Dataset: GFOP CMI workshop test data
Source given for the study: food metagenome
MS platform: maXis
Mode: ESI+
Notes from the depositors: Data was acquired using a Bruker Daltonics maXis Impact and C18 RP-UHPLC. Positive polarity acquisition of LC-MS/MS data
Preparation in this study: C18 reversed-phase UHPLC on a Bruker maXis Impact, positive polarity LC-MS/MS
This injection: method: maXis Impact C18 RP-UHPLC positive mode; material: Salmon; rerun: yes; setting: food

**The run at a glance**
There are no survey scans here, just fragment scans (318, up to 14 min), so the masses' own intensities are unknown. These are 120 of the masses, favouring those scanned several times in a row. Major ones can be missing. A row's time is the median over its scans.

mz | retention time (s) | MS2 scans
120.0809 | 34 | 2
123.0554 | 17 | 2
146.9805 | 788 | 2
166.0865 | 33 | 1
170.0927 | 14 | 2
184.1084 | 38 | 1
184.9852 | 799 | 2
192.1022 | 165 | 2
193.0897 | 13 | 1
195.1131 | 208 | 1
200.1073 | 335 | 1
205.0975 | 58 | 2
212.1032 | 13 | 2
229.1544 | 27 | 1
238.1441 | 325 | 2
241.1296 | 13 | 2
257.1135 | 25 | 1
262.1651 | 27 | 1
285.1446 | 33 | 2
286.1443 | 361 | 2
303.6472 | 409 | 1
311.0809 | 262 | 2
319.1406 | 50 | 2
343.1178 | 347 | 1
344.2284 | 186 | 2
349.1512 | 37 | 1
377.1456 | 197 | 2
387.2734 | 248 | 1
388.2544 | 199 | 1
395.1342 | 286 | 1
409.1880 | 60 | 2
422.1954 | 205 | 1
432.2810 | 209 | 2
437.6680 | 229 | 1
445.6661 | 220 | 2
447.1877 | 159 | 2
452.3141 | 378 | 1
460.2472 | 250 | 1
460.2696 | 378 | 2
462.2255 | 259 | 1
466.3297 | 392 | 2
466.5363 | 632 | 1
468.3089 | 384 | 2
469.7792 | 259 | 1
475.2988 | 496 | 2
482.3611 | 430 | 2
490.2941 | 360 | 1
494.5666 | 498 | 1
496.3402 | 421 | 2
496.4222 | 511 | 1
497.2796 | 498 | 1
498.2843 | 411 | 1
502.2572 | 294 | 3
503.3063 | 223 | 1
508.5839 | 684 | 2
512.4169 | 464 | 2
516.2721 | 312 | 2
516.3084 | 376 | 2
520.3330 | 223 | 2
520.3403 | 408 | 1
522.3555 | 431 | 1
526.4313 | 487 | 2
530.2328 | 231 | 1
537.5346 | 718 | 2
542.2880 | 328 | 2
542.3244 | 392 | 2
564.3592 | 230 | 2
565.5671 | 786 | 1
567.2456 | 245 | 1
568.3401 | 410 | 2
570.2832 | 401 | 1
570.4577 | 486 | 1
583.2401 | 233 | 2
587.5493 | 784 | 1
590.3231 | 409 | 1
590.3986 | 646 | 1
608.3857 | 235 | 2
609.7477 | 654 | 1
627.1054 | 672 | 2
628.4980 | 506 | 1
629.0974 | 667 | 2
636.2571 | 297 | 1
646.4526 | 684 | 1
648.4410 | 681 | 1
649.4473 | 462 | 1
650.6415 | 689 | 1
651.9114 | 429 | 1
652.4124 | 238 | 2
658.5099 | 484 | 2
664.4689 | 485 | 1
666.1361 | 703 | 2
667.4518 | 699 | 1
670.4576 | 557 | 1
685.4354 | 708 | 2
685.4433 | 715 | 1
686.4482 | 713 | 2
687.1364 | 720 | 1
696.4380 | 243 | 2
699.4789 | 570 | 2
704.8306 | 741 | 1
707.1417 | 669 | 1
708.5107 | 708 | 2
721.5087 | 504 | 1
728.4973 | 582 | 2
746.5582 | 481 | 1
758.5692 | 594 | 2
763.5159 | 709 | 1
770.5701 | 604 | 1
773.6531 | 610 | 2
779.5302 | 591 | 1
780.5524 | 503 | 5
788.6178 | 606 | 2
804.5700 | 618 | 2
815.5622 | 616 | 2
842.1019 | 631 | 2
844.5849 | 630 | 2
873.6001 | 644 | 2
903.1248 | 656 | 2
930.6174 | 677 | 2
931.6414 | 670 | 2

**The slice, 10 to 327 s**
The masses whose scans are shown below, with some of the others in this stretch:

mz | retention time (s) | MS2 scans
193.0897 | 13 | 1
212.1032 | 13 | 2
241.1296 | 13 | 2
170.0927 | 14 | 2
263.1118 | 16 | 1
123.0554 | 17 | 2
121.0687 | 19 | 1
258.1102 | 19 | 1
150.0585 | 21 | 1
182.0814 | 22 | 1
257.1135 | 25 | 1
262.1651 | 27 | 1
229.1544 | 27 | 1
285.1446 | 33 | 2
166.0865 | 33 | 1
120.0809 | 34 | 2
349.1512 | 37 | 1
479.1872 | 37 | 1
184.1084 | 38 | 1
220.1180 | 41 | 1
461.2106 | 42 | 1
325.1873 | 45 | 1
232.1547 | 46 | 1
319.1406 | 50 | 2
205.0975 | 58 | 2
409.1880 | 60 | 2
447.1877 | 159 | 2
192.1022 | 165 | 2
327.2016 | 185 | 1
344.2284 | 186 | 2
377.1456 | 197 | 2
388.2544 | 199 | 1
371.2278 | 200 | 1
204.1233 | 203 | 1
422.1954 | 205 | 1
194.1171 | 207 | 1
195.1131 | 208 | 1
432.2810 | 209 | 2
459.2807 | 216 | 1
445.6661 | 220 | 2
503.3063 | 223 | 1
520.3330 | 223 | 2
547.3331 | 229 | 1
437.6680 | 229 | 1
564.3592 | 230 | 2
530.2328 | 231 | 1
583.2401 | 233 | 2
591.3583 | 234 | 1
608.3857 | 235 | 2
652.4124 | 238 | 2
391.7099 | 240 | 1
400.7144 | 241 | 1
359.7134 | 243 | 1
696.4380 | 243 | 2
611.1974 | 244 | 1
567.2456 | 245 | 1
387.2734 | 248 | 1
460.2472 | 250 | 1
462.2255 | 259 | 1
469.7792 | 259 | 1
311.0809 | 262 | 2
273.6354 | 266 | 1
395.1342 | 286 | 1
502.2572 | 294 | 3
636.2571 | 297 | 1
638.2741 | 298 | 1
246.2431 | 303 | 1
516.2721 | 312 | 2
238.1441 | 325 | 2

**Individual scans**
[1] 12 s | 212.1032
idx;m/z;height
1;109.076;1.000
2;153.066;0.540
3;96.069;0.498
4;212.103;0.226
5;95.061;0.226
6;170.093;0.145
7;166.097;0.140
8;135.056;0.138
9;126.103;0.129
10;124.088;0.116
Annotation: [M+H]+ of C9H13N3O3, probably N-Acetyl-3-methylhistidine, CC(=O)NC(Cc1cncn1C)C(=O)O. Likely class: Carboxylic acids and derivatives.
Fragment ions:
  95.061 = C5H7N2+ from *Cc1cncn1C
  109.076 = C6H9N2+ (loss of C3H5NO3)
  124.088 = C6H10N3+ (loss of C3H4O3)
  126.103 = C6H12N3+ (loss of C3H2O3)
  135.056 = C7H7N2O+ (loss of C2H7NO2)
  153.066 = C7H9N2O2+ from *C(Cc1cncn1C)C(=O)O
  166.097 = C8H12N3O+ (loss of CH2O2)
  170.093 = C7H12N3O2+ (loss of C2H2O)
  212.103 = C9H14N3O3+ precursor
Chance of each structure for C9H13N3O3 [M+H]+:
  N-Acetyl-3-methylhistidine, CC(=O)NC(Cc1cncn1C)C(=O)O, p=0.78
  N-Acetyl-1-methyl-histidine, CC(=O)NC(Cc1cn(C)cn1)C(=O)O, p=0.03
  other, p=0.19

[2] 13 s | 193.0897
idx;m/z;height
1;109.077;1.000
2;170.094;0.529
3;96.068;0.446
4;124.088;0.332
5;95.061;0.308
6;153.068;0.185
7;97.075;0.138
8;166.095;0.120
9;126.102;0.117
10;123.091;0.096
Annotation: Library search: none. No confident formula.

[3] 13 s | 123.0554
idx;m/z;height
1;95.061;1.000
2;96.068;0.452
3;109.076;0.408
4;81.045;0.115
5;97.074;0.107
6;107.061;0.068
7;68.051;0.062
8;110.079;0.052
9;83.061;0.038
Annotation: [M+H]+ of C6H6N2O, probably Nicotinamide, NC(=O)c1cccnc1.
Fragment ions:
  81.045 = C4H5N2+ (loss of C2H2O)
  95.061 = C5H7N2+ (loss of CO)
Chance of each structure for C6H6N2O [M+H]+:
  Nicotinamide, NC(=O)c1cccnc1, p=0.72
  1,4-dihydrofuro[3,4-b]pyrrol-6-imine, N=C1OCc2cc[nH]c21, p=0.08
  Isonicotinamide, NC(=O)c1ccncc1, p=0.06
  4H-furo[3,2-b]pyrrol-2-amine, Nc1cc2[nH]ccc2o1, p=0.03
  other, p=0.11

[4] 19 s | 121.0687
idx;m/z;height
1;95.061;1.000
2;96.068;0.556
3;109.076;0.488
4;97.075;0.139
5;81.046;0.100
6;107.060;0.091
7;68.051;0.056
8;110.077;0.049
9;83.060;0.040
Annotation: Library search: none. No confident formula.

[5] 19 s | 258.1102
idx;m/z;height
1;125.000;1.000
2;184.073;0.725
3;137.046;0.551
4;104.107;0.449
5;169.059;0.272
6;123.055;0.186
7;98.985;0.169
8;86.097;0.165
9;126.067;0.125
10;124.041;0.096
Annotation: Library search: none. No confident formula. Low-mass fragments fit 137.046 C5H5N4O+, 126.067 C5H8N3O+, 104.107 C5H14NO+, 86.097 C5H12N+.

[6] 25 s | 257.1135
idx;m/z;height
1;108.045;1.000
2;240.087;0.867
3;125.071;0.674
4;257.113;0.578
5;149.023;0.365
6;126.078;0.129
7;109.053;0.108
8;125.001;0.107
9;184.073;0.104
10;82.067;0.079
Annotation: Tentatively 1-(beta-Ribofuranosyl)-1,4-dihydronicotinamide, NC(=O)C1=CN(C2OC(CO)C(O)C2O)C=CC1 (C11H16N2O5, [M+H]+).
Fragment ions:
  108.045 = C6H6NO+ (loss of C5H11NO4)
  109.053 = C6H7NO+•
  125.071 = C6H9N2O+ (loss of C5H8O4)
  149.023 = C8H5O3+
  240.087 = C11H14NO5+ (loss of NH3)
  257.113 = C11H17N2O5+ precursor
Chance of each structure for C11H16N2O5 [M+H]+:
  1-(beta-Ribofuranosyl)-1,4-dihydronicotinamide, NC(=O)C1=CN(C2OC(CO)C(O)C2O)C=CC1, p=0.51
  O=C(NC1OC(CO)C(O)C1O)C1=CN=CCC1, p=0.04
  other, p=0.45

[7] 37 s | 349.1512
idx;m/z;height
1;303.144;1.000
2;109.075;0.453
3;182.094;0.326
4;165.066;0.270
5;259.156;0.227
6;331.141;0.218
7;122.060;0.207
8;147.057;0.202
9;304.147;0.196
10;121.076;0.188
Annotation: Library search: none. No confident formula. Mass differences fit H2O to 331.141. Low-mass fragments fit 122.060 C7H8NO+, 121.076 C7H9N2+.

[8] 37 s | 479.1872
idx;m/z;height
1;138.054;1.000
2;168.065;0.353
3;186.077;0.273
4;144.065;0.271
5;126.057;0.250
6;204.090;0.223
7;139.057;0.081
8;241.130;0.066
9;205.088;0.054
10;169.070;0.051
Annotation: Likely (NAG)(NAM)-None, CC(=O)NC1C(OC2C(CO)OC(O)C(NC(C)=O)C2OC(C)C(=O)O)OC(CO)C(O)C1O or a close isomer (C19H32N2O13, [M+H-H2O]+).
Fragment ions:
  138.054 = C7H8NO2+
  144.065 = C6H10NO3+
  168.065 = C8H10NO3+
  186.077 = C8H12NO4+
  204.090 = C11H12N2O2+•
  241.130 = C9H21O7+
Chance of each structure:
  (NAG)(NAM)-None, CC(=O)NC1C(OC2C(CO)OC(O)C(NC(C)=O)C2OC(C)C(=O)O)OC(CO)C(O)C1O as [M+H-H2O]+, p=0.48
  (NAG)(anNAM)-None, CC(=O)NC1C(OC2C3COC(O3)C(NC(C)=O)C2OC(C)C(=O)O)OC(CO)C(O)C1O as [M+H]+, p=0.07
  beta-MurNAc-(1->4)-GlcpNAc, CC(=O)NC1C(O)OC(CO)C(OC2OC(CO)C(O)C(OC(C)C(=O)O)C2NC(C)=O)C1O as [M+H-H2O]+, p=0.07
  CC(=O)NC1C(OC(=O)C(C)OC2C(O)C(CO)OC(O)C2NC(C)=O)OC(CO)C(O)C1O as [M+H-H2O]+, p=0.03
  other, p=0.35

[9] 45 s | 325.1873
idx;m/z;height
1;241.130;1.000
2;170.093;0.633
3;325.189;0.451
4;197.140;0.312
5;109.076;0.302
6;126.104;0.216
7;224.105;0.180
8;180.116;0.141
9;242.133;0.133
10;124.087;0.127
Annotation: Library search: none. Candidate ion formulas, none certain: C15H25N4O4+ 0.47. Low-mass fragments fit 170.093 C7H12N3O2+, 124.087 C6H10N3+, 109.076 C6H9N2+.

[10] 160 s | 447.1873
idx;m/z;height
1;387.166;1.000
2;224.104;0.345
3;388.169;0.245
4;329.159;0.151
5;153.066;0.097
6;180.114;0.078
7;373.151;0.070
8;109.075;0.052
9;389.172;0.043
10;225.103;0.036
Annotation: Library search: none. Candidate ion formulas, none certain: C21H27N4O7+ 0.25. Mass differences fit C2H4O2 to 387.166. Low-mass fragments fit 153.066 C7H9N2O2+.

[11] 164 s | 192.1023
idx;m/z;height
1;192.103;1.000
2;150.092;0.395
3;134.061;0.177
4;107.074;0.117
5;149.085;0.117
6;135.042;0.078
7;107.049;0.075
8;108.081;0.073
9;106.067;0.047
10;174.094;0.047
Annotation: Best ion formula, uncertain: C11H14NO2+. The call may need more than this one scan.
Fragment ions:
  107.049 = C7H7O+ (loss of C4H7NO)
  107.074 = C7H9N+•
  108.081 = C7H10N+ (loss of C4H4O2)
  134.061 = C8H8NO+ (loss of C3H6O)
  150.092 = C9H12NO+ (loss of C2H2O)
  192.103 = C11H14NO2+ precursor

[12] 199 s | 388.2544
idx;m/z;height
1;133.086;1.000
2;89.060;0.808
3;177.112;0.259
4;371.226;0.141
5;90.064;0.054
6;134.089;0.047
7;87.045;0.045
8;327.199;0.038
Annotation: [M+NH4]+ of C16H34O9, probably Octaethylene glycol, OCCOCCOCCOCCOCCOCCOCCOCCO.
Fragment ions:
  89.060 = C4H9O2+ from *CCOCCO
  133.086 = C6H13O3+ from *CCOCCOCCO
  177.112 = C8H17O4+ from *CCOCCOCCOCCO
Chance of each structure for C16H34O9 [M+NH4]+:
  Octaethylene glycol, OCCOCCOCCOCCOCCOCCOCCOCCO, p=0.89
  other, p=0.11

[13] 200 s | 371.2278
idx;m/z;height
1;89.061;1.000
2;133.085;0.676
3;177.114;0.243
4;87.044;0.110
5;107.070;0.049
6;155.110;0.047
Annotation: Comes out with scan 12, and together they fit one molecule, C16H34O9, as [M+NH4]+ there and [M+H]+ here. Tentatively Octaethylene glycol, OCCOCCOCCOCCOCCOCCOCCOCCO (C16H34O9, [M+H]+). Another ion of the same compound would help confirm this.
Fragment ions:
  87.044 = C4H7O2+
  89.061 = C4H9O2+
  107.070 = C4H11O3+
  133.085 = C6H13O3+

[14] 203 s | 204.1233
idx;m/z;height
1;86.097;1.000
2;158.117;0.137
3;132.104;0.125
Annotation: The ion is C9H18NO4+.
Fragment ions:
  86.097 = C5H12N+ (loss of C4H6O4)
  158.117 = C8H16NO2+ (loss of CH2O2)

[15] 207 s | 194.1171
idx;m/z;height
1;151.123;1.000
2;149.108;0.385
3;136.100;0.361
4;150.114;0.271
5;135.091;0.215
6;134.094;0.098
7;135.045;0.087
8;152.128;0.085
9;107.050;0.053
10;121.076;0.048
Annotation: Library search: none. No confident formula. Low-mass fragments fit 135.091 C8H11N2+.

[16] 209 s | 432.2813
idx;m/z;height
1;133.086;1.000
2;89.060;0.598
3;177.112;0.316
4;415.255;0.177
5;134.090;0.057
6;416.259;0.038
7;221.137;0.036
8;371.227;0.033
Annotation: [M+NH4]+ of C18H38O10, probably Nonaethylene glycol, OCCOCCOCCOCCOCCOCCOCCOCCOCCO.
Fragment ions:
  89.060 = C4H9O2+ from *CCOCCO
  133.086 = C6H13O3+ from *CCOCCOCCO
  177.112 = C8H17O4+ from *CCOCCOCCOCCO
  415.255 = C18H39O10+ (loss of NH3)
Chance of each structure for C18H38O10 [M+NH4]+:
  Nonaethylene glycol, OCCOCCOCCOCCOCCOCCOCCOCCOCCO, p=0.87
  other, p=0.13

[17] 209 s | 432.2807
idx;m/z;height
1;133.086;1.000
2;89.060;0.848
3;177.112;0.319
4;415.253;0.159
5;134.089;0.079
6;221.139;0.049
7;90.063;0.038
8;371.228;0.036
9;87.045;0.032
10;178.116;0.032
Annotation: [M+NH4]+ of C18H38O10, probably Nonaethylene glycol, OCCOCCOCCOCCOCCOCCOCCOCCOCCO. Likely class: Organooxygen compounds.
Fragment ions:
  89.060 = C4H9O2+ from *CCOCCO
  133.086 = C6H13O3+ from *CCOCCOCCO
  177.112 = C8H17O4+ from *CCOCCOCCOCCO
  221.139 = C10H21O5+ from *CCOCCOCCOCCOCCO
  415.253 = C18H39O10+ (loss of NH3)
Chance of each structure for C18H38O10 [M+NH4]+:
  Nonaethylene glycol, OCCOCCOCCOCCOCCOCCOCCOCCOCCO, p=0.88
  other, p=0.12

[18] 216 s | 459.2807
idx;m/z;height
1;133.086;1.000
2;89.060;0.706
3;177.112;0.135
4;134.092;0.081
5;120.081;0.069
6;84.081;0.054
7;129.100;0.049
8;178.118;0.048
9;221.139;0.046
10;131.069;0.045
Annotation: [M+H]+ of C20H42O11, probably decaethylene glycol, OCCOCCOCCOCCOCCOCCOCCOCCOCCOCCO.
Fragment ions:
  89.060 = C4H9O2+ from *CCOCCO
  133.086 = C6H13O3+ from *CCOCCOCCO
  177.112 = C8H17O4+ from *CCOCCOCCOCCO
  221.139 = C10H21O5+ from *CCOCCOCCOCCOCCO
Chance of each structure for C20H42O11 [M+H]+:
  decaethylene glycol, OCCOCCOCCOCCOCCOCCOCCOCCOCCOCCO, p=0.89
  other, p=0.11

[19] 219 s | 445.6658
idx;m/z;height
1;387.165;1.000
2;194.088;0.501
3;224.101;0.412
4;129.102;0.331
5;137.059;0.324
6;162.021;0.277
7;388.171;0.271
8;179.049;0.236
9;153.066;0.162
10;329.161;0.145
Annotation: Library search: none. No confident formula. Low-mass fragments fit 153.066 C7H9N2O2+, 129.102 C6H13N2O+.

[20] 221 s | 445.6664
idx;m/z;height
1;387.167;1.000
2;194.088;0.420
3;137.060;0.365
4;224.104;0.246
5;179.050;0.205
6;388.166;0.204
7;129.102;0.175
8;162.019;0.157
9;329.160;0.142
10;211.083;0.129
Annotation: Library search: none. No confident formula. Low-mass fragments fit 137.060 C8H9O2+, 129.102 C6H13N2O+.

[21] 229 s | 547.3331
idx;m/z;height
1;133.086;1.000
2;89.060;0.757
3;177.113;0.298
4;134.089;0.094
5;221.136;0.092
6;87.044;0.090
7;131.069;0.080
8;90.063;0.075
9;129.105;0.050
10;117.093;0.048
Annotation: [M+H]+ of C24H50O13, probably dodecaethylene glycol, OCCOCCOCCOCCOCCOCCOCCOCCOCCOCCOCCOCCO. Likely class: Organooxygen compounds.
Fragment ions:
  87.044 = C4H7O2+
  89.060 = C4H9O2+ from *CCOCCO
  133.086 = C6H13O3+ from *CCOCCOCCO
  177.113 = C8H17O4+ from *CCOCCOCCOCCO
Chance of each structure for C24H50O13 [M+H]+:
  dodecaethylene glycol, OCCOCCOCCOCCOCCOCCOCCOCCOCCOCCOCCOCCO, p=0.82
  other, p=0.18

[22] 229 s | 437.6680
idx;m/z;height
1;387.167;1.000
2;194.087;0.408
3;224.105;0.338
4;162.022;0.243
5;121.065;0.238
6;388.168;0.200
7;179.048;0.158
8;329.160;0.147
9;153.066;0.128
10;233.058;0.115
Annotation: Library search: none. No confident formula. Low-mass fragments fit 121.065 C8H9O+.

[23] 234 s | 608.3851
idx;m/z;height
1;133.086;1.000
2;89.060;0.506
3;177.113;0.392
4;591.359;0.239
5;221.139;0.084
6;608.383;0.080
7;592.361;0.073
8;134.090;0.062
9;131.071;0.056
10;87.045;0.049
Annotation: [M+NH4]+ of C26H54O14, probably HO-PEG13-OH, OCCOCCOCCOCCOCCOCCOCCOCCOCCOCCOCCOCCOCCO.
Fragment ions:
  87.045 = C4H7O2+
  89.060 = C4H9O2+ from *CCOCCO
  131.071 = C6H11O3+
  133.086 = C6H13O3+ from *CCOCCOCCO
  177.113 = C8H17O4+ from *CCOCCOCCOCCO
  221.139 = C10H21O5+ from *CCOCCOCCOCCOCCO
  591.359 = C26H55O14+ (loss of NH3)
  608.383 = C26H58NO14+ precursor
Chance of each structure for C26H54O14 [M+NH4]+:
  HO-PEG13-OH, OCCOCCOCCOCCOCCOCCOCCOCCOCCOCCOCCOCCOCCO, p=0.86
  other, p=0.14

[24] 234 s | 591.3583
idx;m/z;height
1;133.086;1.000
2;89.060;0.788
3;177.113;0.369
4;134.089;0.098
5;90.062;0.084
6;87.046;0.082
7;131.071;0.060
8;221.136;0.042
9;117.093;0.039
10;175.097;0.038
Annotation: Comes out with scan 23, and the two masses fit one molecule, C26H54O14, as [M+NH4]+ there and [M+H]+ here. [M+H]+ of HO-PEG13-OH (C26H54O14); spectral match. OCCOCCOCCOCCOCCOCCOCCOCCOCCOCCOCCOCCOCCO.
Fragment ions:
  89.060 = C4H9O2+ from *CCOCCO
  131.071 = C6H11O3+
  133.086 = C6H13O3+ from *CCOCCOCCO
  175.097 = C8H15O4+
  177.113 = C8H17O4+ from *CCOCCOCCOCCO

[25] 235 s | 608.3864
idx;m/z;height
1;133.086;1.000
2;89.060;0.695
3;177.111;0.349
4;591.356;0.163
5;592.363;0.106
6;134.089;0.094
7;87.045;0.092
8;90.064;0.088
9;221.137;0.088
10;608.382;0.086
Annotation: [M+NH4]+ of C26H54O14, probably HO-PEG13-OH, OCCOCCOCCOCCOCCOCCOCCOCCOCCOCCOCCOCCOCCO. A better scan would help confirm this.
Fragment ions:
  87.045 = C4H7O2+
  89.060 = C4H9O2+ from *CCOCCO
  133.086 = C6H13O3+ from *CCOCCOCCO
  608.382 = C26H58NO14+ precursor
Chance of each structure for C26H54O14 [M+NH4]+:
  HO-PEG13-OH, OCCOCCOCCOCCOCCOCCOCCOCCOCCOCCOCCOCCOCCO, p=0.80
  other, p=0.20

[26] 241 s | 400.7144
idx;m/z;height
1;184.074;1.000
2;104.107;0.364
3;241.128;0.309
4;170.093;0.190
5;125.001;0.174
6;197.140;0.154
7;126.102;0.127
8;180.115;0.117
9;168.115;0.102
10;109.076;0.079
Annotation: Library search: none. No confident formula. Low-mass fragments fit 170.093 C7H12N3O2+, 109.076 C6H9N2+, 104.107 C5H14NO+.

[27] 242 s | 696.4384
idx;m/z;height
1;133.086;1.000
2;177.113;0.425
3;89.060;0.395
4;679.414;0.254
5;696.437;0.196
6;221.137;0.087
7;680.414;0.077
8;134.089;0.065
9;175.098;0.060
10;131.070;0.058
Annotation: [M+NH4]+ of C30H62O16, probably HO-PEG15-OH, OCCOCCOCCOCCOCCOCCOCCOCCOCCOCCOCCOCCOCCOCCOCCO.
Fragment ions:
  89.060 = C4H9O2+ from *CCOCCO
  131.070 = C6H11O3+
  133.086 = C6H13O3+ from *CCOCCOCCO
  175.098 = C8H15O4+
  177.113 = C8H17O4+ from *CCOCCOCCOCCO
  679.414 = C30H63O16+ (loss of NH3)
  696.437 = C30H66NO16+ precursor
Chance of each structure for C30H62O16 [M+NH4]+:
  HO-PEG15-OH, OCCOCCOCCOCCOCCOCCOCCOCCOCCOCCOCCOCCOCCOCCOCCO, p=0.76
  other, p=0.24

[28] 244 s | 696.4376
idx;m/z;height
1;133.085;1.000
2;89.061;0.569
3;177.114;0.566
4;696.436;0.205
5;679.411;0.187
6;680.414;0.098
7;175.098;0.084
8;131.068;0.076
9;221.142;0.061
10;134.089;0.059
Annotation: Tentatively HO-PEG15-OH, OCCOCCOCCOCCOCCOCCOCCOCCOCCOCCOCCOCCOCCOCCOCCO or a related isomer (C30H62O16, [M+NH4]+). The call may need more than this one scan.
Fragment ions:
  133.085 = C6H13O3+
  679.411 = C30H63O16+ (loss of NH3)
  696.436 = C30H66NO16+ precursor
Chance of each structure for C30H62O16 [M+NH4]+:
  HO-PEG15-OH, OCCOCCOCCOCCOCCOCCOCCOCCOCCOCCOCCOCCOCCOCCOCCO, p=0.27
  other, p=0.73

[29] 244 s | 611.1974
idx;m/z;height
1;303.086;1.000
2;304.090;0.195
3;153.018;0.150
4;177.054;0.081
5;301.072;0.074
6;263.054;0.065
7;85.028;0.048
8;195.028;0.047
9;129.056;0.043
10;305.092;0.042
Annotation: Tentatively Hesperidin, COc1ccc(C2CC(=O)c3c(O)cc(OC4OC(COC5OC(C)C(O)C(O)C5O)C(O)C(O)C4O)cc3O2)cc1O or a related isomer (C28H34O15, [M+H]+).
Fragment ions:
  85.028 = C4H5O2+
  129.056 = C6H9O3+
  153.018 = C7H5O4+
  177.054 = C10H9O3+
  301.072 = C16H13O6+
  303.086 = C16H15O6+

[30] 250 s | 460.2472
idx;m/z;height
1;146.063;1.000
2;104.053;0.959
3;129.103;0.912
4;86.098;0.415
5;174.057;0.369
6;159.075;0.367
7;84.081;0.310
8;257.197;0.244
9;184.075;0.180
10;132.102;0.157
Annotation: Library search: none. No confident formula. Low-mass fragments fit 132.102 C6H14NO2+, 84.081 C5H10N+.

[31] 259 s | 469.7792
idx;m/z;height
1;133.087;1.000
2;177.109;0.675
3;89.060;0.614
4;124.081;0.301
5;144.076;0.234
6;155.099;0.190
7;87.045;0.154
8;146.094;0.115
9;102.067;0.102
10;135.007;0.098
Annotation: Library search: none. No confident formula. Low-mass fragments fit 102.067 C3H8N3O+, 89.060 C4H9O2+.

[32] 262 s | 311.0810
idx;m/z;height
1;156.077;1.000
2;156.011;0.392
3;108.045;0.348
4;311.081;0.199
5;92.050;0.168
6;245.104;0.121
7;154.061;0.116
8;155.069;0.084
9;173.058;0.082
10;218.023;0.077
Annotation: [M+H]+ of C12H14N4O4S, probably Sulfadimethoxine, COc1cc(NS(=O)(=O)c2ccc(N)cc2)nc(OC)n1.
Fragment ions:
  92.050 = C6H6N+ from *c1ccc(N)cc1
  108.045 = C6H6NO+
  154.061 = C6H8N3O2+ from *Nc1cc(OC)nc(OC)n1
  156.011 = C6H6NO2S+ from *S(=O)(=O)c1ccc(N)cc1
  156.077 = C6H10N3O2+ from *Nc1cc(OC)nc(OC)n1
  218.023 = C6H8N3O4S+ from *S(=O)(=O)Nc1cc(OC)nc(OC)n1
  245.104 = C12H13N4O2+ (loss of H2O2S)
  311.081 = C12H15N4O4S+ precursor
Chance of each structure for C12H14N4O4S [M+H]+:
  Sulfadimethoxine, COc1cc(NS(=O)(=O)c2ccc(N)cc2)nc(OC)n1, p=0.79
  sulphamoprine, COc1cc(OC)nc(NS(=O)(=O)c2ccc(N)cc2)n1, p=0.09
  Sulfadoxine, COc1ncnc(NS(=O)(=O)c2ccc(N)cc2)c1OC, p=0.05
  other, p=0.07

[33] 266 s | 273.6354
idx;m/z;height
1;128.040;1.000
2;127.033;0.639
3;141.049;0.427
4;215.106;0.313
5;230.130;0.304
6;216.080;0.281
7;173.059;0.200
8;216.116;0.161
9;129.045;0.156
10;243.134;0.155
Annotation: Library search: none. No confident formula.

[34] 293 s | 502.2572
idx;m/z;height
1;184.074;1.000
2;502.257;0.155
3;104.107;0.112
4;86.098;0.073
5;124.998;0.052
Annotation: Tentatively the lipid PC 16:4 (C24H40NO8P, [M+H]+).
Fragment ions:
  104.107 = C5H14NO+
  184.074 = C5H15NO4P+
  502.257 = C24H41NO8P+ precursor

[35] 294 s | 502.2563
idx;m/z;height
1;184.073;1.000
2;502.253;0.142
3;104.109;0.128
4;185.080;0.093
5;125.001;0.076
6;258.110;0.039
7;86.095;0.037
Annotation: C24H41NO8P+; most likely C24H40NO8P as [M+H]+. No structure assigned.
Fragment ions:
  125.001 = C2H6O4P+
  184.073 = C5H15NO4P+
  502.253 = C24H41NO8P+ precursor

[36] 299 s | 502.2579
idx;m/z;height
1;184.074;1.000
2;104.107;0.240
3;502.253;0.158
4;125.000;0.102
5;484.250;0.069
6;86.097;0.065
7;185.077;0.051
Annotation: C24H41NO8P+; most likely C24H40NO8P as [M+H]+. No structure assigned. Likely class: Glycerophospholipids.
Fragment ions:
  86.097 = C5H12N+
  104.107 = C5H14NO+
  125.000 = C2H6O4P+
  184.074 = C5H15NO4P+
  502.253 = C24H41NO8P+ precursor

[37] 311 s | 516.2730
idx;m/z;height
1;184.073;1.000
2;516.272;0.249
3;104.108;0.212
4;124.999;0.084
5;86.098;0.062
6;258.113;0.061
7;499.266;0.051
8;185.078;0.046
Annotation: Tentatively the lipid LPC 17:5;O (C25H42NO8P, [M+H]+).
Fragment ions:
  104.108 = C5H14NO+
  124.999 = C2H6O4P+
  184.073 = C5H15NO4P+
  258.113 = C15H16NO3+
  516.272 = C25H43NO8P+ precursor

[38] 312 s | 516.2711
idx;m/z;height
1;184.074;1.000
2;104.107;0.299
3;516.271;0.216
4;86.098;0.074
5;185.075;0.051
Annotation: Tentatively the lipid LPC 17:5;O (C25H42NO8P, [M+H]+). A better scan would help confirm this.
Fragment ions:
  104.107 = C5H14NO+
  184.074 = C5H15NO4P+
  516.271 = C25H43NO8P+ precursor

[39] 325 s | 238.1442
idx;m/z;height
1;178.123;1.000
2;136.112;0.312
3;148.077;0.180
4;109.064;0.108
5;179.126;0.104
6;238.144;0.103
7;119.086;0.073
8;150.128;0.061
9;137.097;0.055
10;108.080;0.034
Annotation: C13H20NO3+; most likely C13H19NO3 as [M+H]+. No structure assigned.
Fragment ions:
  109.064 = C7H9O+ (loss of C6H11NO2)
  119.086 = C9H11+ (loss of C4H9NO3)
  136.112 = C9H14N+ (loss of C4H6O3)
  137.097 = C9H13O+ (loss of C4H7NO2)
  148.077 = C9H10NO+ (loss of C4H10O2)
  150.128 = C10H16N+ (loss of C3H4O3)
  178.123 = C11H16NO+ (loss of C2H4O2)
  238.144 = C13H20NO3+ precursor

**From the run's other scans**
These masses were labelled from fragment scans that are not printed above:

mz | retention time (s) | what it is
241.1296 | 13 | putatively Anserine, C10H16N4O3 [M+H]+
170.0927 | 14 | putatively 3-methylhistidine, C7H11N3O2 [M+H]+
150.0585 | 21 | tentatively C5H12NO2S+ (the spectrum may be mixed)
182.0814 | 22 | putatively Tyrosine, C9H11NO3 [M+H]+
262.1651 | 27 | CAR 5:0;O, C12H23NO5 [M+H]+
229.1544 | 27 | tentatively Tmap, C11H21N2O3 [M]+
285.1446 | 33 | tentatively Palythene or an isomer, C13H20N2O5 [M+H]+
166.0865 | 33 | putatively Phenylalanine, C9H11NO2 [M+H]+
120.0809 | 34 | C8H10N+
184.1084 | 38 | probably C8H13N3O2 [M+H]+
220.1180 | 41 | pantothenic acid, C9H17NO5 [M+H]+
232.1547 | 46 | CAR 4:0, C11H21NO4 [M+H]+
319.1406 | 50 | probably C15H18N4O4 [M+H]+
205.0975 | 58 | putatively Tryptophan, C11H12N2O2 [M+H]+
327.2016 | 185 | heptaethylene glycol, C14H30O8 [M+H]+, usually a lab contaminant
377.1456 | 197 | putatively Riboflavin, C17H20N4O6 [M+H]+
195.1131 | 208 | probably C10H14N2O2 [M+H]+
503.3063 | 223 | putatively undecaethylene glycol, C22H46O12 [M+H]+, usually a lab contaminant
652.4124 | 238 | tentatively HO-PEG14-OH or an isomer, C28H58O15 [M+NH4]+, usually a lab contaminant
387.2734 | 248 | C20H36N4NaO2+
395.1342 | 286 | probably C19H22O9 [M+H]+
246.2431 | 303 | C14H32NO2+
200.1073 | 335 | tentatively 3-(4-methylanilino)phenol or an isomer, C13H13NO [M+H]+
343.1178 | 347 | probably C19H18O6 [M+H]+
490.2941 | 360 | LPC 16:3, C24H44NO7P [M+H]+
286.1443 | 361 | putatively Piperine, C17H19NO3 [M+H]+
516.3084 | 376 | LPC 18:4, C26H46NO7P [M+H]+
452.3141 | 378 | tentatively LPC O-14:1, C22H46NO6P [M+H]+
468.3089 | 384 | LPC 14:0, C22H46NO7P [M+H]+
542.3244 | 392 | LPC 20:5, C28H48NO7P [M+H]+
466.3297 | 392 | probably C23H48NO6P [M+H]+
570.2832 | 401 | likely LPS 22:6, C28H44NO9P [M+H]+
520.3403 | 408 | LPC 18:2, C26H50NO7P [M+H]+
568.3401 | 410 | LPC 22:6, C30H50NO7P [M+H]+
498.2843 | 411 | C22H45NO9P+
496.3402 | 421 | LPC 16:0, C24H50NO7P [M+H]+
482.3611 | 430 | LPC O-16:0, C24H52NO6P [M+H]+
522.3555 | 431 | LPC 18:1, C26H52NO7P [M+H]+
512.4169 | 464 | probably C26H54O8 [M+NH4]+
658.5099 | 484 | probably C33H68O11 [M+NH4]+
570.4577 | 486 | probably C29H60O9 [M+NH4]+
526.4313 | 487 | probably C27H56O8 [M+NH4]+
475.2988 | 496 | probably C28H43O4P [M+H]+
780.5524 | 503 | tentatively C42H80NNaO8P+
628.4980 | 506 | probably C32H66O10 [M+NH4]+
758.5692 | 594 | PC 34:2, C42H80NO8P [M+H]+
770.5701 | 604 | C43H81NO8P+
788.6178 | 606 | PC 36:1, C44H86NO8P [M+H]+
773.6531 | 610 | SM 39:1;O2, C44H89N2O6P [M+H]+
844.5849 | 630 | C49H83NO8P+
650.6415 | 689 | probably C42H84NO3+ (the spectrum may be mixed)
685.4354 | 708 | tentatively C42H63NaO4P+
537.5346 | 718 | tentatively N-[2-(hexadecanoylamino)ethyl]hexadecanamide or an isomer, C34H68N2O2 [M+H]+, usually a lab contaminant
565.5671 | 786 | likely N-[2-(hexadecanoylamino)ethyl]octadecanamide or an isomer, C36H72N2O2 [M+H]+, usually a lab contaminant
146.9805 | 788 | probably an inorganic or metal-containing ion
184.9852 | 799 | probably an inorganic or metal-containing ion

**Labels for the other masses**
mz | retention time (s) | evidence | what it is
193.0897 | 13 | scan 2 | unassigned
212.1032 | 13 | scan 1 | likely N-Acetyl-3-methylhistidine, C9H13N3O3 [M+H]+
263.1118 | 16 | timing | probably [M+Na]+ of the molecule that gives 241.1296 (putatively Anserine)
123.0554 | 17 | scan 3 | likely Nicotinamide, C6H6N2O [M+H]+
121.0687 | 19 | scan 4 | unassigned
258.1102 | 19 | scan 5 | unassigned
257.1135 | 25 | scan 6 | tentatively 1-(beta-Ribofuranosyl)-1,4-dihydronicotinamide, C11H16N2O5 [M+H]+
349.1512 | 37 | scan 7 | unassigned
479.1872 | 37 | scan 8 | likely (NAG)(NAM)-None or an isomer, C19H32N2O13 [M+H-H2O]+
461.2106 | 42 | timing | probably [2M+Na]+ of the molecule that gives 220.1180 (pantothenic acid)
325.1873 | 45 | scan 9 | unassigned
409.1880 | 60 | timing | probably [2M+H]+ of the molecule that gives 205.0975 (putatively Tryptophan)
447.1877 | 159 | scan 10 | unassigned
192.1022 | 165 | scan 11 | tentatively C11H14NO2+
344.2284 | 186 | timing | probably [M+NH4]+ of the molecule that gives 327.2016 (heptaethylene glycol), usually a lab contaminant
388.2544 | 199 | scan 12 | likely Octaethylene glycol, C16H34O9 [M+NH4]+, usually a lab contaminant
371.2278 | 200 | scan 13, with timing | probably [M+H]+ of the molecule that gives 388.2544 (likely Octaethylene glycol), usually a lab contaminant
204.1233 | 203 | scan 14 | C9H18NO4+
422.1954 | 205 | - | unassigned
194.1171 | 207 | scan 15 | unassigned
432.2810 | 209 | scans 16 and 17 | likely Nonaethylene glycol, C18H38O10 [M+NH4]+, usually a lab contaminant
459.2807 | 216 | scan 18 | likely decaethylene glycol, C20H42O11 [M+H]+, usually a lab contaminant
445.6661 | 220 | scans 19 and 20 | unassigned
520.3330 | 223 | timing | probably [M+NH4]+ of the molecule that gives 503.3063 (putatively undecaethylene glycol), usually a lab contaminant
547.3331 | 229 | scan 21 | likely dodecaethylene glycol, C24H50O13 [M+H]+, usually a lab contaminant
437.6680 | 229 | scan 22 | unassigned
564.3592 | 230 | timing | probably [M+NH4]+ of the molecule that gives 547.3331 (likely dodecaethylene glycol), usually a lab contaminant
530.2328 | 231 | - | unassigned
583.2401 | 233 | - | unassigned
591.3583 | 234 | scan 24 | putatively HO-PEG13-OH, C26H54O14 [M+H]+, usually a lab contaminant
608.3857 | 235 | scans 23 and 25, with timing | probably [M+NH4]+ of the molecule that gives 591.3583 (putatively HO-PEG13-OH), usually a lab contaminant
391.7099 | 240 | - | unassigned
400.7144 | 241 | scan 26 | unassigned
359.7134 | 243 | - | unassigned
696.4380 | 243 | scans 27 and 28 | likely HO-PEG15-OH, C30H62O16 [M+NH4]+, usually a lab contaminant
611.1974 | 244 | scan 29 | tentatively Hesperidin or an isomer, C28H34O15 [M+H]+
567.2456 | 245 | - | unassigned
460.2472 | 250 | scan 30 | unassigned
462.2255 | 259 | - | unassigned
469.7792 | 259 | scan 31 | unassigned
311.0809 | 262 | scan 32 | likely Sulfadimethoxine, C12H14N4O4S [M+H]+, often an added standard
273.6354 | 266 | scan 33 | unassigned
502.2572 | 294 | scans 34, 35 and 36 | tentatively PC 16:4, C24H40NO8P [M+H]+
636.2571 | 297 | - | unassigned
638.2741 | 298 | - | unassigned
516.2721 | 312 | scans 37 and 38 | tentatively LPC 17:5;O, C25H42NO8P [M+H]+
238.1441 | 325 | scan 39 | probably C13H19NO3 [M+H]+
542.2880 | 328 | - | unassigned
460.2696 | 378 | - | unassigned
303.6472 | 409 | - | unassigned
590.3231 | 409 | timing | probably [M+Na]+ of the molecule that gives 568.3401 (LPC 22:6)
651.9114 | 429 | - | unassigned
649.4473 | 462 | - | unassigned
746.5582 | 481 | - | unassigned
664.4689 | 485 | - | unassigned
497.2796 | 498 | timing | probably [M+Na]+ of the molecule that gives 475.2988 (C28H43O4P)
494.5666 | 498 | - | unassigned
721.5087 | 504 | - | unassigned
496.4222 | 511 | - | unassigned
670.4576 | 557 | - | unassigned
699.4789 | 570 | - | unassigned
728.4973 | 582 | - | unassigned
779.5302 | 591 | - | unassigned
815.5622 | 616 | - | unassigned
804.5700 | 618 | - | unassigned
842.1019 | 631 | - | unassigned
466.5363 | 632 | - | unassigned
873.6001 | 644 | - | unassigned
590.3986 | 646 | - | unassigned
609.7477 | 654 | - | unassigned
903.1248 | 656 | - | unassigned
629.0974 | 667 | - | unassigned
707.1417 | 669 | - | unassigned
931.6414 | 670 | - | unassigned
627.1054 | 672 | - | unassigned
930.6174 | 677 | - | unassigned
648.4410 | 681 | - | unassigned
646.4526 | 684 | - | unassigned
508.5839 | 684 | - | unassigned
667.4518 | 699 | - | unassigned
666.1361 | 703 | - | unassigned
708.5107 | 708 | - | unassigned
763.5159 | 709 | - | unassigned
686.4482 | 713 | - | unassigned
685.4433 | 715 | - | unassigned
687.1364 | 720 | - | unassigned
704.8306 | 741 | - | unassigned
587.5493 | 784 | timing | probably [M+Na]+ of the molecule that gives 565.5671 (likely N-[2-(hexadecanoylamino)ethyl]octadecanamide or an isomer), usually a lab contaminant

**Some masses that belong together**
- At 13 s, 2 masses probably come from one molecule, putatively Anserine (C10H16N4O3): 241.1296 [M+H]+ and 263.1118 [M+Na]+.
- At 41 s, 2 masses probably come from one molecule, pantothenic acid (C9H17NO5): 220.1180 [M+H]+ and 461.2106 [2M+Na]+.
- At 58 s, 2 masses probably come from one molecule, putatively Tryptophan (C11H12N2O2): 205.0975 [M+H]+ and 409.1880 [2M+H]+.
- At 185 s, 2 masses probably come from one molecule, heptaethylene glycol (C14H30O8), usually a lab contaminant: 327.2016 [M+H]+ and 344.2284 [M+NH4]+.
- At 199 s, 2 masses probably come from one molecule, likely Octaethylene glycol (C16H34O9), usually a lab contaminant: 388.2544 [M+NH4]+ and 371.2278 [M+H]+.
- At 223 s, 2 masses probably come from one molecule, putatively undecaethylene glycol (C22H46O12), usually a lab contaminant: 503.3063 [M+H]+ and 520.3330 [M+NH4]+.
- At 229 s, 2 masses probably come from one molecule, likely dodecaethylene glycol (C24H50O13), usually a lab contaminant: 547.3331 [M+H]+ and 564.3592 [M+NH4]+.
- At 234 s, 2 masses probably come from one molecule, putatively HO-PEG13-OH (C26H54O14), usually a lab contaminant: 591.3583 [M+H]+ and 608.3857 [M+NH4]+.
- At 410 s, 2 masses probably come from one molecule, LPC 22:6 (C30H50NO7P): 568.3401 [M+H]+ and 590.3231 [M+Na]+.
- At 496 s, 2 masses probably come from one molecule, C28H43O4P: 475.2988 [M+H]+ and 497.2796 [M+Na]+.
- At 786 s, 2 masses probably come from one molecule, likely N-[2-(hexadecanoylamino)ethyl]octadecanamide or an isomer (C36H72N2O2), usually a lab contaminant: 565.5671 [M+H]+ and 587.5493 [M+Na]+.